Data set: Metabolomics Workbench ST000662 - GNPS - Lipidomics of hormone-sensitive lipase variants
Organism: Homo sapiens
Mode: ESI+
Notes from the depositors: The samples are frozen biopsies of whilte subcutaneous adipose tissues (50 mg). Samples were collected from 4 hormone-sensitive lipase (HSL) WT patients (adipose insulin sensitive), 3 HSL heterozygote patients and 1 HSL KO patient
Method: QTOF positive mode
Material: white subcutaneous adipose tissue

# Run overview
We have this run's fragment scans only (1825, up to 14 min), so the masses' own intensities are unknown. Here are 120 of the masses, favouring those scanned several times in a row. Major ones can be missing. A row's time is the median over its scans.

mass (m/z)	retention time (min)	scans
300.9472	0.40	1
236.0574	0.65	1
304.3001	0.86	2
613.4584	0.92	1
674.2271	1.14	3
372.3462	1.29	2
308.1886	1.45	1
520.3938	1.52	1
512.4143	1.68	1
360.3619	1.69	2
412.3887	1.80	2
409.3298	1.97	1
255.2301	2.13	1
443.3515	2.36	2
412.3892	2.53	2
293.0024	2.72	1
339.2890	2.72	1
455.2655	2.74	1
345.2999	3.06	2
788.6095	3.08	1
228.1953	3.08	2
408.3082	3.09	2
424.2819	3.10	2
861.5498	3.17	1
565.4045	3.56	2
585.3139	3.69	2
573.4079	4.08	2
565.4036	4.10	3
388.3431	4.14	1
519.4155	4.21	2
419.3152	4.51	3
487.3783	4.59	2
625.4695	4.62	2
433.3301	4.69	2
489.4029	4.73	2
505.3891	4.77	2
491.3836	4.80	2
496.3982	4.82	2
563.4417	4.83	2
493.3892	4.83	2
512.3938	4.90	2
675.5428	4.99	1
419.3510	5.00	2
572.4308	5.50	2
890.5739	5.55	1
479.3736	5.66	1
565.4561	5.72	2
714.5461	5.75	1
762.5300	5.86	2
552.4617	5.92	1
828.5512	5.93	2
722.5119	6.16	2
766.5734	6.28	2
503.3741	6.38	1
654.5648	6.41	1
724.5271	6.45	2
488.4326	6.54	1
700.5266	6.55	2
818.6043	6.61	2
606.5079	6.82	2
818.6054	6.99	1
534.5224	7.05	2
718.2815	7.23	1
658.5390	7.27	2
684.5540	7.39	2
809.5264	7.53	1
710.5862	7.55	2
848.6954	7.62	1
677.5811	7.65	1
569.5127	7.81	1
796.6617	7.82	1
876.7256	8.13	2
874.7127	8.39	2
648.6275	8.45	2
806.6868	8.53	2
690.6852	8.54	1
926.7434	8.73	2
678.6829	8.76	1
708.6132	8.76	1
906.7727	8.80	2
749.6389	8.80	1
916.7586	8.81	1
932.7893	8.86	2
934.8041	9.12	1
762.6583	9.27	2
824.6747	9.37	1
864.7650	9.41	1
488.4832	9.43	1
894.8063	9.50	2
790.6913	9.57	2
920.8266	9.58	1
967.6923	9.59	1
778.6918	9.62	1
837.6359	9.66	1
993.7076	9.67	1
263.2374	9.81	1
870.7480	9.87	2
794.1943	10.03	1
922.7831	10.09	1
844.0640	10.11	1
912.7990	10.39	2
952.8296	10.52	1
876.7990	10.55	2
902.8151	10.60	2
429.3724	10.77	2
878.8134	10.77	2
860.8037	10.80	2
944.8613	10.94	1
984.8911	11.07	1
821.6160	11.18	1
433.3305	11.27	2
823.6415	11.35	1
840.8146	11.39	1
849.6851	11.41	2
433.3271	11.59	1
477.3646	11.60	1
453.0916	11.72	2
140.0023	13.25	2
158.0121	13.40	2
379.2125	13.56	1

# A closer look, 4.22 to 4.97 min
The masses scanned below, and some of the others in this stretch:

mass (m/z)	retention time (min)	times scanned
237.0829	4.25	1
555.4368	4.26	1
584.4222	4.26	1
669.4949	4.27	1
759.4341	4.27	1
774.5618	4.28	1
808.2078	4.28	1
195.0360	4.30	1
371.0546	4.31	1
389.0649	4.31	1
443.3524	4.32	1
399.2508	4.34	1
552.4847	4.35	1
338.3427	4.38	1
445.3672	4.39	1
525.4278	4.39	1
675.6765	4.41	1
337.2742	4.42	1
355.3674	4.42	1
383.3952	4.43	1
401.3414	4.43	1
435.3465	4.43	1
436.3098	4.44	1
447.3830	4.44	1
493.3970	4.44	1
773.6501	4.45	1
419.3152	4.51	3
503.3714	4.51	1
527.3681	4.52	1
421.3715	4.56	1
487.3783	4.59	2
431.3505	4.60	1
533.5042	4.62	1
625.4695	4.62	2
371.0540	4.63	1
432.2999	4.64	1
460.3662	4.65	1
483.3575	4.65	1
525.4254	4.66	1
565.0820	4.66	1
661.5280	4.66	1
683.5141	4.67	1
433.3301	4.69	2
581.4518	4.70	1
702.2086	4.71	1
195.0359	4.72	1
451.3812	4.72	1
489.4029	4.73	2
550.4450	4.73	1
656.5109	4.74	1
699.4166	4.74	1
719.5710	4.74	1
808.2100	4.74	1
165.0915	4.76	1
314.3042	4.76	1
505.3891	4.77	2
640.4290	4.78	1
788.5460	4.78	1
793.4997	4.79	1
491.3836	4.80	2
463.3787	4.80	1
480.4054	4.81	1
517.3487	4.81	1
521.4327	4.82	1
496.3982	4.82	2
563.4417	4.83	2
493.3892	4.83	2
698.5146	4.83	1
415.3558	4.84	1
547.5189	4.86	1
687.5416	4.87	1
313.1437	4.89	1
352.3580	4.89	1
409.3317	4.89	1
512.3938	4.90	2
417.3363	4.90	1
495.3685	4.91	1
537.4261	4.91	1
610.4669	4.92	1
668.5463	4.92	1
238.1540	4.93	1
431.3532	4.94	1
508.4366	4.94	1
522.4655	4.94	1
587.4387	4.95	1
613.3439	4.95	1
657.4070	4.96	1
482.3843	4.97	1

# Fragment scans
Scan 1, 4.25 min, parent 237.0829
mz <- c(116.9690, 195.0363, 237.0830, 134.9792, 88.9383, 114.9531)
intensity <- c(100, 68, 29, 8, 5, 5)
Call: Reads as inorganic or metal-containing ion. Estimated probability 0.93.

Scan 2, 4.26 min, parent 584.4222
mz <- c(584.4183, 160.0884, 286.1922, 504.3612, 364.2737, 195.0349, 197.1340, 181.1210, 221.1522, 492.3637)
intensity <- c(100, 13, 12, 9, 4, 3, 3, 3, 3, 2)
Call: No confident match or formula.

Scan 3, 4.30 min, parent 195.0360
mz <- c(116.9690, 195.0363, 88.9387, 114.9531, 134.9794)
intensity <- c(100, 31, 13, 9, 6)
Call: Reads as inorganic or metal-containing ion. Estimated probability 0.80.

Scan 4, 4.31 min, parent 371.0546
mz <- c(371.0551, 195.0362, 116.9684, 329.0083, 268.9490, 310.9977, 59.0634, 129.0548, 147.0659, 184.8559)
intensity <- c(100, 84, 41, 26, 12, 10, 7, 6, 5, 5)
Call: Reads as metal adduct ion. Estimated probability 0.78.

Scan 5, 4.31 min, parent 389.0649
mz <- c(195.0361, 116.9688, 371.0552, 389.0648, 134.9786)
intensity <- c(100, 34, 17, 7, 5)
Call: Possibly a dimer of the ion at 195.0361. Mass differences fit H2O to 371.0552.

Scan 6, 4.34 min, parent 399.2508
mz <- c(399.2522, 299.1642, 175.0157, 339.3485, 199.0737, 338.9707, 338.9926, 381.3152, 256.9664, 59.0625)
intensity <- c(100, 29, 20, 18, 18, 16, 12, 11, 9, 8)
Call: [M+H]+ of C18H39O7P; best candidate, uncertain: Tri(butoxyethyl)phosphate, CCCCOCCOP(=O)(OCCOCCCC)OCCOCCCC.

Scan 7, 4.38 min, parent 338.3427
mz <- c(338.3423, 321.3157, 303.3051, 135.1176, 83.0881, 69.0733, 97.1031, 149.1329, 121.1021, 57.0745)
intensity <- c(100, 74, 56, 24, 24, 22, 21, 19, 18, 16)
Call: Tentatively the lipid FA 22:1 amide (C22H43NO, [M+H]+). Estimated probability 0.51.
Peaks: 338.3423 = C22H44NO+ (precursor) | 321.3157 = C22H41O+ loss of NH3 | 303.3051 = C22H39+ loss of H2O + NH3 | 149.1329 = C11H17+ | 135.1176 = C10H15+ | 121.1021 = C9H13+

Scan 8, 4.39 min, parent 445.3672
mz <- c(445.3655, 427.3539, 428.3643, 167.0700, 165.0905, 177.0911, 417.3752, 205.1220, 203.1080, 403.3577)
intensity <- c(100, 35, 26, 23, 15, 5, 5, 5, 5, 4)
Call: Ion formula C29H49O3+; adduct and structure open. Estimated probability 1.00.
Peaks: 445.3655 = C29H49O3+ (precursor) | 428.3643 = C29H48O2+• | 417.3752 = C28H49O2+ loss of CO | 403.3577 = C27H47O2+ loss of C2H2O | 205.1220 = C13H17O2+ | 203.1080 = C13H15O2+ | 177.0911 = C11H13O2+ | 167.0700 = C9H11O3+ | 165.0905 = C10H13O2+

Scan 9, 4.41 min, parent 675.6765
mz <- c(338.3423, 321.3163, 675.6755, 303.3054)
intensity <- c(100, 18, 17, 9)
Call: Comes out with scan 7, and the two masses fit one molecule, C22H43NO, as [M+H]+ there and [2M+H]+ here. That would make the ion C44H87N2O2+.
Peaks: 675.6755 = C44H87N2O2+ (precursor) | 338.3423 = C22H44NO+ | 321.3163 = C22H41O+ | 303.3054 = C22H39+

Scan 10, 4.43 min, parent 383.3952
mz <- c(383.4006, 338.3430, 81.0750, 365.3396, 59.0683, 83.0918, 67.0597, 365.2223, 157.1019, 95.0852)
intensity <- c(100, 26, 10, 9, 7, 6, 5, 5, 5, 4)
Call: Low-mass fragments fit 157.1019 C12H13+, 95.0852 C7H11+.

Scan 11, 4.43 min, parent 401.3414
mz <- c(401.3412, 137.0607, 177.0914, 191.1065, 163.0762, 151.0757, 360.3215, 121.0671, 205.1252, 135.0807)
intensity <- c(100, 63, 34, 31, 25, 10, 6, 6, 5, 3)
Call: Ion formula C27H45O2+; adduct and structure open. Estimated probability 0.99.
Peaks: 401.3412 = C27H45O2+ (precursor) | 191.1065 = C12H15O2+ | 177.0914 = C11H13O2+ | 163.0762 = C10H11O2+ | 151.0757 = C9H11O2+ | 137.0607 = C8H9O2+ | 135.0807 = C9H11O+

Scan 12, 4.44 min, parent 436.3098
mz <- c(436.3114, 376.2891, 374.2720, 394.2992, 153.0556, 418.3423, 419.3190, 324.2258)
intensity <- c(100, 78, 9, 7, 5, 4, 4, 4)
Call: Mass differences fit C2H4O2 to 376.2891. Low-mass fragments fit 153.0556 C8H9O3+.

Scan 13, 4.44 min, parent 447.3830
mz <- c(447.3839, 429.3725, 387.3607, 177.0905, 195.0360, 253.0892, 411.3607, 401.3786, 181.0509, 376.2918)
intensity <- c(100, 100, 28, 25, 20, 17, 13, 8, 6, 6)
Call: Ion C29H51O3+, likely [M+H]+ of C29H50O3; structure open. Estimated probability 0.87.
Peaks: 447.3839 = C29H51O3+ (precursor) | 429.3725 = C29H49O2+ loss of H2O | 411.3607 = C29H47O+ loss of 2 H2O | 401.3786 = C28H49O+ loss of CH2O2 | 387.3607 = C27H47O+ loss of C2H4O2 | 177.0905 = C11H13O2+

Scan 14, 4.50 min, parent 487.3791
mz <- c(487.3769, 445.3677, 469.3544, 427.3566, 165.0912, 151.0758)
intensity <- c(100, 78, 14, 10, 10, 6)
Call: Ion formula C31H51O4+; adduct and structure open. Estimated probability 0.97.
Peaks: 487.3769 = C31H51O4+ (precursor) | 445.3677 = C29H49O3+ loss of C2H2O | 427.3566 = C29H47O2+ loss of C2H4O2 | 165.0912 = C10H13O2+ | 151.0758 = C9H11O2+

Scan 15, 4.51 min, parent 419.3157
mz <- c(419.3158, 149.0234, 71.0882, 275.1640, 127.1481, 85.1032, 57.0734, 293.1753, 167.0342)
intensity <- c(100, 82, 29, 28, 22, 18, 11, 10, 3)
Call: [M+H]+ of C26H42O4; probably Diisononyl phthalate, CC(C)CCCCCCOC(=O)c1ccccc1C(=O)OCCCCCCC(C)C or a near isomer. Estimated probability 0.88.
Peaks: 419.3158 = C26H43O4+ (precursor) | 293.1753 = C17H25O4+ | 275.1640 = C17H23O3+ | 167.0342 = C8H7O4+ | 149.0234 = C8H5O3+ | 127.1481 = C9H19+
Candidates for C26H42O4 [M+H]+, with the chance of each: 0.42 Diisononyl phthalate, CC(C)CCCCCCOC(=O)c1ccccc1C(=O)OCCCCCCC(C)C | 0.08 Bis(3,5,5-trimethylhexyl) phthalate, CC(CCOC(=O)c1ccccc1C(=O)OCCC(C)CC(C)(C)C)CC(C)(C)C | 0.50 not listed

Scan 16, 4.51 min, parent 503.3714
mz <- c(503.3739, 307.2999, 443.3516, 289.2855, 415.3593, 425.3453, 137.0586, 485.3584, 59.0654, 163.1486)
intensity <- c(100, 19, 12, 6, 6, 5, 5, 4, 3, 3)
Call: Ion formula probably C31H51O5+. A better scan would help confirm this. Estimated probability 0.85.
Peaks: 503.3739 = C31H51O5+ (precursor) | 443.3516 = C29H47O3+ loss of C2H4O2 | 415.3593 = C28H47O2+ loss of C3H4O3 | 307.2999 = C21H39O+ | 163.1486 = C12H19+

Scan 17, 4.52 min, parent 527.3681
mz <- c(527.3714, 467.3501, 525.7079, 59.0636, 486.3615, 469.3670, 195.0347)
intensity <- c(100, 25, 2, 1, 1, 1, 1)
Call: Ion formula probably C31H52NaO5+. Another ion of the same compound would help confirm this. Estimated probability 0.77.
Peaks: 527.3714 = C31H52NaO5+ (precursor) | 467.3501 = C29H48NaO3+ loss of C2H4O2

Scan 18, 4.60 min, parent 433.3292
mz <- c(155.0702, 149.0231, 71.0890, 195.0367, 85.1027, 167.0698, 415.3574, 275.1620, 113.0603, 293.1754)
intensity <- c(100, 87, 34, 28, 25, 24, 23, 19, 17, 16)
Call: Ion C27H45O4+, likely [M+H]+ of C27H44O4; structure open. Estimated probability 0.81.
Peaks: 293.1754 = C17H25O4+ | 167.0698 = C9H11O3+ | 155.0702 = C8H11O3+ | 149.0231 = C8H5O3+ | 113.0603 = C6H9O2+
Candidates for C27H44O4 [M+H]+, with the chance of each: 0.07 2-O-decyl 1-O-nonyl benzene-1,2-dicarboxylate, CCCCCCCCCCOC(=O)c1ccccc1C(=O)OCCCCCCCCC | 0.05 CC(CCCOC(=O)c1ccccc1C(=O)OCCC(C)CC(C)(C)C)CC(C)(C)C (in silico) | 0.04 4-O-decyl 1-O-nonyl benzene-1,4-dicarboxylate, CCCCCCCCCCOC(=O)c1ccc(C(=O)OCCCCCCCCC)cc1 | 0.84 not listed

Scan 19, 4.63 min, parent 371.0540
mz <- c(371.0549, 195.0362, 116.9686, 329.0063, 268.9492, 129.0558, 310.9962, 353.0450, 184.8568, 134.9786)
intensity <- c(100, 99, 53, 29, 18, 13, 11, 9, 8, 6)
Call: Reads as metal adduct ion. Estimated probability 0.78.

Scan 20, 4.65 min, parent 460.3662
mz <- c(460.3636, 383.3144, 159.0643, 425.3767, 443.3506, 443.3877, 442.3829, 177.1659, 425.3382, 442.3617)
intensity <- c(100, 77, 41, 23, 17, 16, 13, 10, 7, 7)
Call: No annotation.

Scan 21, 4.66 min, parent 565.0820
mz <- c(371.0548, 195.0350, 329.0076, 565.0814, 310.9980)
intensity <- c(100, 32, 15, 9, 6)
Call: Tentative formulas, best first: C27H22N2O8PS+, score 0.11.

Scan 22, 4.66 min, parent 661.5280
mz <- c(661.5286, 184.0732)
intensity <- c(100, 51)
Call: SM 31:1;O2, C36H73N2O6P, [M+H]+; sphingomyelin by its class-specific fragments.
Peaks: 661.5286 = C36H74N2O6P+ (precursor) | 184.0732 = C5H15NO4P+

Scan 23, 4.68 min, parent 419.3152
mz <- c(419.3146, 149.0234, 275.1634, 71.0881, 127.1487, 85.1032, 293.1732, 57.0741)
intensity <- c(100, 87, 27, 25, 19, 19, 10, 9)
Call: [M+H]+ of C26H42O4; probably Diisononyl phthalate, CC(C)CCCCCCOC(=O)c1ccccc1C(=O)OCCCCCCC(C)C or a near isomer. Estimated probability 0.88.
Peaks: 419.3146 = C26H43O4+ (precursor) | 275.1634 = C17H23O3+ | 149.0234 = C8H5O3+ | 127.1487 = C9H19+
Candidates for C26H42O4 [M+H]+, with the chance of each: 0.42 Diisononyl phthalate, CC(C)CCCCCCOC(=O)c1ccccc1C(=O)OCCCCCCC(C)C | 0.08 Bis(3,5,5-trimethylhexyl) phthalate, CC(CCOC(=O)c1ccccc1C(=O)OCCC(C)CC(C)(C)C)CC(C)(C)C | 0.50 not listed

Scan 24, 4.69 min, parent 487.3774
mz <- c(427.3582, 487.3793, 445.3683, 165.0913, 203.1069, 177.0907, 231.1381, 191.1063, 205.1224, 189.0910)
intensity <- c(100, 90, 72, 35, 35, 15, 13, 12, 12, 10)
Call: Ion formula C31H51O4+; adduct and structure open. Estimated probability 1.00. Class: Prenol lipids.
Peaks: 487.3793 = C31H51O4+ (precursor) | 445.3683 = C29H49O3+ loss of C2H2O | 427.3582 = C29H47O2+ loss of C2H4O2 | 231.1381 = C15H19O2+ | 205.1224 = C13H17O2+ | 203.1069 = C13H15O2+ | 191.1063 = C12H15O2+ | 189.0910 = C12H13O2+ | 177.0907 = C11H13O2+ | 165.0913 = C10H13O2+

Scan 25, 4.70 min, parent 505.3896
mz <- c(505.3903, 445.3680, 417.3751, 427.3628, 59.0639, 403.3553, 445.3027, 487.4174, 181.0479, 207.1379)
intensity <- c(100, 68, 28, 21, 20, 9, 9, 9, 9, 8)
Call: Ion formula probably C31H53O5+. A better scan would help confirm this. Estimated probability 0.79.
Peaks: 505.3903 = C31H53O5+ (precursor) | 445.3680 = C29H49O3+ loss of C2H4O2 | 417.3751 = C28H49O2+ loss of C3H4O3 | 403.3553 = C27H47O2+ | 207.1379 = C13H19O2+

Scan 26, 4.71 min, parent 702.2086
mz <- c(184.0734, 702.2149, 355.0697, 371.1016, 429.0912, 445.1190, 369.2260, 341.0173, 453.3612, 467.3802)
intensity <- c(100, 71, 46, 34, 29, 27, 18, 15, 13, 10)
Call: Reads as siloxane background ion. Estimated probability 0.95.

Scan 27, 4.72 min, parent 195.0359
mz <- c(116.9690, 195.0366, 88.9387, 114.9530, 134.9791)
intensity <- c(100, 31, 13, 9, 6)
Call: Reads as inorganic or metal-containing ion. Estimated probability 0.80.

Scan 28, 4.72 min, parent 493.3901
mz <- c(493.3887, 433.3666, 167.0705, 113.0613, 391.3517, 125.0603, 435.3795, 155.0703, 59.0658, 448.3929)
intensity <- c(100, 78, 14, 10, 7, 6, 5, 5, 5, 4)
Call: Low-mass fragments fit 125.0603 C7H9O2+. Tentative formulas, best first: C30H53O5+, score 0.12.

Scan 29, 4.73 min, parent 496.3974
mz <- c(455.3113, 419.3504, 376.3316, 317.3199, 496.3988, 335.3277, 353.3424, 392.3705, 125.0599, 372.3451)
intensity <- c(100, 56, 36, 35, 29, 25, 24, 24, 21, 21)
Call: Not annotated.

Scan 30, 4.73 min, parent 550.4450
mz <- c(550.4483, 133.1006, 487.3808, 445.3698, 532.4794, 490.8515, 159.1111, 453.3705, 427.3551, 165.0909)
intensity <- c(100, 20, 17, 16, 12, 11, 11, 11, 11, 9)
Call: Ion formula probably C33H60NO5+.

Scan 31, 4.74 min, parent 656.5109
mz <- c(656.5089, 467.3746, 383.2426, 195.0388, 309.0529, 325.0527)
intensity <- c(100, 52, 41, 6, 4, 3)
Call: Ion formula probably C37H70NO8+.
Peaks: 656.5089 = C37H70NO8+ (precursor) | 467.3746 = C28H51O5+ | 383.2426 = C21H35O6+

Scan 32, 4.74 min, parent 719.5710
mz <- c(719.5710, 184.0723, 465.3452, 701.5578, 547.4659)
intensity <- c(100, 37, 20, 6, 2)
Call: Ion C39H80N2O7P+, likely [M+H]+ of C39H79N2O7P; structure open. Estimated probability 0.91.
Peaks: 719.5710 = C39H80N2O7P+ (precursor) | 701.5578 = C39H78N2O6P+ loss of H2O | 465.3452 = C23H50N2O5P+

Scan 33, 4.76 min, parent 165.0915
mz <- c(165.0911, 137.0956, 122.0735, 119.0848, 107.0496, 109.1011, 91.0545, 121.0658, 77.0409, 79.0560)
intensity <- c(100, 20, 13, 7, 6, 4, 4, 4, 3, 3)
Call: Ion formula C10H13O2+; adduct and structure open. Estimated probability 1.00.
Peaks: 165.0911 = C10H13O2+ (precursor) | 137.0956 = C9H13O+ loss of CO | 122.0735 = C8H10O+• | 121.0658 = C8H9O+ loss of C2H4O | 119.0848 = C9H11+ loss of CH2O2 | 109.1011 = C8H13+ loss of C2O2 | 107.0496 = C7H7O+ loss of C3H6O | 91.0545 = C7H7+ loss of C3H6O2

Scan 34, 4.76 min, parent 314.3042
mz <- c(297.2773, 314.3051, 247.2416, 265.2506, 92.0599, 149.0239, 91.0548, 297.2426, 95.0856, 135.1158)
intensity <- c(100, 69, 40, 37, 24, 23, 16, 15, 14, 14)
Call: Ion formula probably C19H40NO2+. Another ion of the same compound would help confirm this. Estimated probability 0.72.
Peaks: 314.3051 = C19H40NO2+ (precursor) | 297.2773 = C19H37O2+ loss of NH3 | 247.2416 = C18H31+ | 95.0856 = C7H11+ | 91.0548 = C7H7+

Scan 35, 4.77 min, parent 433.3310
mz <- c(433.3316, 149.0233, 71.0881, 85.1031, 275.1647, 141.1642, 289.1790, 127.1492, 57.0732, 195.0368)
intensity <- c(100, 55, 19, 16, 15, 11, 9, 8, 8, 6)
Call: Ion C27H45O4+, likely [M+H]+ of C27H44O4; structure open. Estimated probability 0.98. Class: Benzene and substituted derivatives.
Peaks: 433.3316 = C27H45O4+ (precursor) | 289.1790 = C18H25O3+ | 275.1647 = C17H23O3+ | 149.0233 = C8H5O3+ | 141.1642 = C10H21+ | 127.1492 = C9H19+

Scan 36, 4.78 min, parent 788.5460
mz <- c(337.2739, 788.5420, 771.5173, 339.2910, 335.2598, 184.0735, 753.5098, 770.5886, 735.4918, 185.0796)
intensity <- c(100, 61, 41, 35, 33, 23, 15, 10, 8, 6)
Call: Ion formula C42H79NO10P+; adduct and structure open. Estimated probability 0.97.
Peaks: 788.5420 = C42H79NO10P+ (precursor) | 771.5173 = C42H76O10P+ loss of NH3 | 753.5098 = C42H74O9P+ loss of H2O + NH3 | 339.2910 = C21H39O3+ | 337.2739 = C21H37O3+ | 335.2598 = C21H35O3+ | 184.0735 = C5H15NO4P+

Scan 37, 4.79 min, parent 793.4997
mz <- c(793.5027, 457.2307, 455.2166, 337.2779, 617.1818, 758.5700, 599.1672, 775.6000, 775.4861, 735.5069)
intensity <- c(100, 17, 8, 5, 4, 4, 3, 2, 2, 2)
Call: Ion formula probably C42H75NaO10P+.
Peaks: 793.5027 = C42H75NaO10P+ (precursor) | 775.4861 = C42H73NaO9P+ loss of H2O | 457.2307 = C21H39NaO7P+ | 455.2166 = C21H37NaO7P+

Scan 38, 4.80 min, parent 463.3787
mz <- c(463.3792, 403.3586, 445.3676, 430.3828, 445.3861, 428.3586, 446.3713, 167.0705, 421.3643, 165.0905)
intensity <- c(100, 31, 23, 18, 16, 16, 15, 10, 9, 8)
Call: Ion formula C29H51O4+; adduct and structure open. A better scan would help confirm this.

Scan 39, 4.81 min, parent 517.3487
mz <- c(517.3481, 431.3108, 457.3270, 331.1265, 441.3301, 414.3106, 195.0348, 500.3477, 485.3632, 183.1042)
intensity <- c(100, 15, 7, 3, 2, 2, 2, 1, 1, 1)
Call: Ion formula probably C29H50NaO6+. Another ion of the same compound would help confirm this.

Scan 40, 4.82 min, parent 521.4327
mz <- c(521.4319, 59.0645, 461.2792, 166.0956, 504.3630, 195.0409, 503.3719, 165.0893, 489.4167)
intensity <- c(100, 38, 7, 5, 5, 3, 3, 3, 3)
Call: Ion formula probably C31H57N2O4+. Another ion of the same compound would help confirm this.

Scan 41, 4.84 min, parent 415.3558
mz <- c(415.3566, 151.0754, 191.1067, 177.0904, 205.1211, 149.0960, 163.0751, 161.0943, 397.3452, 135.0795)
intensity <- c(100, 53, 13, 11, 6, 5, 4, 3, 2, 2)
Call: Ion formula C28H47O2+; adduct and structure open. Estimated probability 0.99.
Peaks: 415.3566 = C28H47O2+ (precursor) | 397.3452 = C28H45O+ loss of H2O | 191.1067 = C12H15O2+ | 177.0904 = C11H13O2+ | 163.0751 = C10H11O2+ | 151.0754 = C9H11O2+ | 149.0960 = C10H13O+

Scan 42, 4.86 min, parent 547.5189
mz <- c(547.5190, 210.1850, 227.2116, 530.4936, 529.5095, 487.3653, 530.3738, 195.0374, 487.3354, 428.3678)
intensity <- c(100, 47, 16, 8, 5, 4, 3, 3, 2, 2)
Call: Mass differences fit NH3 to 530.4936, H2O to 529.5095. Tentative formulas, best first: C35H67N2O2+, score 0.94. If C35H67N2O2+: fragment formulas: 530.4936 C35H64NO2+, 529.5095 C35H65N2O+, 227.2116 C13H27N2O+, 210.1850 C13H24NO+.

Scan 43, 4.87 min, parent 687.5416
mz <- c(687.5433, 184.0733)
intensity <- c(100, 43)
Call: sphingomyelin; SM 33:2;O2; C38H75N2O6P; [M+H]+. Only the total of carbons and double bonds is known.
Peaks: 687.5433 = C38H76N2O6P+ (precursor) | 184.0733 = C5H15NO4P+

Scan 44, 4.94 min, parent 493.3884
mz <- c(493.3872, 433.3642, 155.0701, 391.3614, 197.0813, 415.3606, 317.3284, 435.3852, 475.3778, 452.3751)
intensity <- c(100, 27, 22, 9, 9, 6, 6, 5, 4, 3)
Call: Mass differences fit H2O to 475.3778.

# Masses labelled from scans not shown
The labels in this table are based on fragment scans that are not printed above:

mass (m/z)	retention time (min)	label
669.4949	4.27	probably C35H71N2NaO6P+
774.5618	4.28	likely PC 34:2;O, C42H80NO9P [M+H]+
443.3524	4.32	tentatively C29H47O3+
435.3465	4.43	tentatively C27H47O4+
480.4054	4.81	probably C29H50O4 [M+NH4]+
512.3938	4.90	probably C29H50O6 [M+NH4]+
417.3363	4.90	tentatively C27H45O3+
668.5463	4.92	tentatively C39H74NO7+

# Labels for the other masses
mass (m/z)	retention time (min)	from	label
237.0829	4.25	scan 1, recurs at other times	probably an inorganic or metal-containing ion (perhaps background, or a peak's tail)
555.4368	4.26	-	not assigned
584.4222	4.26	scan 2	not assigned
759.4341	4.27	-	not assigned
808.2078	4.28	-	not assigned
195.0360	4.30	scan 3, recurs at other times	probably an inorganic or metal-containing ion (perhaps background, or a peak's tail)
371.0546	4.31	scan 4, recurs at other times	probably a metal adduct ion (perhaps background, or a peak's tail)
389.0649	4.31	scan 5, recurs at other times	not assigned (perhaps background, or a peak's tail)
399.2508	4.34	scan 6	tentatively Tri(butoxyethyl)phosphate, C18H39O7P [M+H]+, usually a lab contaminant
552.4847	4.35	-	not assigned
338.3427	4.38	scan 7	tentatively FA 22:1 amide, C22H43NO [M+H]+, usually a lab contaminant
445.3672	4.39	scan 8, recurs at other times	C29H49O3+ (perhaps background, or a peak's tail)
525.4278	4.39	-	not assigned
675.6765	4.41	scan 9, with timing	probably [2M+H]+ of the molecule that gives 338.3427 (tentatively FA 22:1 amide), usually a lab contaminant
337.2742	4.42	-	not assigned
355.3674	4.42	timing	probably [M+NH4]+ of the molecule that gives 338.3427 (tentatively FA 22:1 amide), usually a lab contaminant
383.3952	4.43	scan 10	not assigned
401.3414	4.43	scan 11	C27H45O2+
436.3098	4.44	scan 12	not assigned
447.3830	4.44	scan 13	probably C29H50O3 [M+H]+
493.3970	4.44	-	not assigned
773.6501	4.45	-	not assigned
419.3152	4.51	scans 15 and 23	likely Diisononyl phthalate or an isomer, C26H42O4 [M+H]+, usually a lab contaminant
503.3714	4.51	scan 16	tentatively C31H51O5+
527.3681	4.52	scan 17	tentatively C31H52NaO5+
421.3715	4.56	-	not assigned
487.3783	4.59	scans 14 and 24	C31H51O4+
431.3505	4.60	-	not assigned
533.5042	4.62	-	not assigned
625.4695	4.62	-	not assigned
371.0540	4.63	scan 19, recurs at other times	probably a metal adduct ion (perhaps background, or a peak's tail)
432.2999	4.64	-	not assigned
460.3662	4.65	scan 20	not assigned
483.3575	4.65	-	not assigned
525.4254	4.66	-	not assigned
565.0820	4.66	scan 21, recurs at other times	not assigned (perhaps background, or a peak's tail)
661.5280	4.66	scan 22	SM 31:1;O2, C36H73N2O6P [M+H]+
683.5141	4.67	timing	probably [M+Na]+ of the molecule that gives 661.5280 (SM 31:1;O2)
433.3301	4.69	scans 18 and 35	probably C27H44O4 [M+H]+
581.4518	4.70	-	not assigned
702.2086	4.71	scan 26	probably a siloxane background ion
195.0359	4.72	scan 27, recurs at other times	probably an inorganic or metal-containing ion (perhaps background, or a peak's tail)
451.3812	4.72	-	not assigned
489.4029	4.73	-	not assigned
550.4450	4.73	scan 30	tentatively C33H60NO5+
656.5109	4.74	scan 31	tentatively C37H70NO8+
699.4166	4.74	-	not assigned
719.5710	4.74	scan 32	probably C39H79N2O7P [M+H]+
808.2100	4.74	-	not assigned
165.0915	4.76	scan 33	C10H13O2+
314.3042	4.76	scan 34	tentatively C19H40NO2+
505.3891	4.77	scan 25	tentatively C31H53O5+
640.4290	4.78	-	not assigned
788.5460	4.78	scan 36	C42H79NO10P+
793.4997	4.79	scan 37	tentatively C42H75NaO10P+
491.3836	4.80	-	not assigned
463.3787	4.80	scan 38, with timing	probably [M+H]+ of the molecule that gives 480.4054 (C29H50O4)
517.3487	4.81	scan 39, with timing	probably [M+Na]+ of the molecule that gives 512.3938 (C29H50O6)
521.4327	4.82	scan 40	tentatively C31H57N2O4+
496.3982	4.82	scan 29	not assigned
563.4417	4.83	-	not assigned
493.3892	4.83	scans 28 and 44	not assigned
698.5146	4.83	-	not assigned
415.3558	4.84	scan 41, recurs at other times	C28H47O2+ (perhaps background, or a peak's tail)
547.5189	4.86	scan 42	not assigned
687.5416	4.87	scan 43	SM 33:2;O2, C38H75N2O6P [M+H]+
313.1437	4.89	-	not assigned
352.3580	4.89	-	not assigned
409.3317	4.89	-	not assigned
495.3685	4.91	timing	probably [M+H]+ of the molecule that gives 512.3938 (C29H50O6)
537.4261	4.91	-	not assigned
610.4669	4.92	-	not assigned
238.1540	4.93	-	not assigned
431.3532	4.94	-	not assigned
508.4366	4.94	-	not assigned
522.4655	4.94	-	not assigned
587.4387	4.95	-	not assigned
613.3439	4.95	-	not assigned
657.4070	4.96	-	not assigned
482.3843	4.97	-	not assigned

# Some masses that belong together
- At 4.38 min, 3 masses probably come from one molecule, tentatively FA 22:1 amide (C22H43NO), usually a lab contaminant: 338.3427 [M+H]+, 355.3674 [M+NH4]+ and 675.6765 [2M+H]+.
- At 4.66 min, 2 masses probably come from one molecule, SM 31:1;O2 (C36H73N2O6P): 661.5280 [M+H]+ and 683.5141 [M+Na]+.
- At 4.81 min, 2 masses probably come from one molecule, C29H50O4: 480.4054 [M+NH4]+ and 463.3787 [M+H]+.
- At 4.90 min, 3 masses probably come from one molecule, C29H50O6: 512.3938 [M+NH4]+, 495.3685 [M+H]+ and 517.3487 [M+Na]+.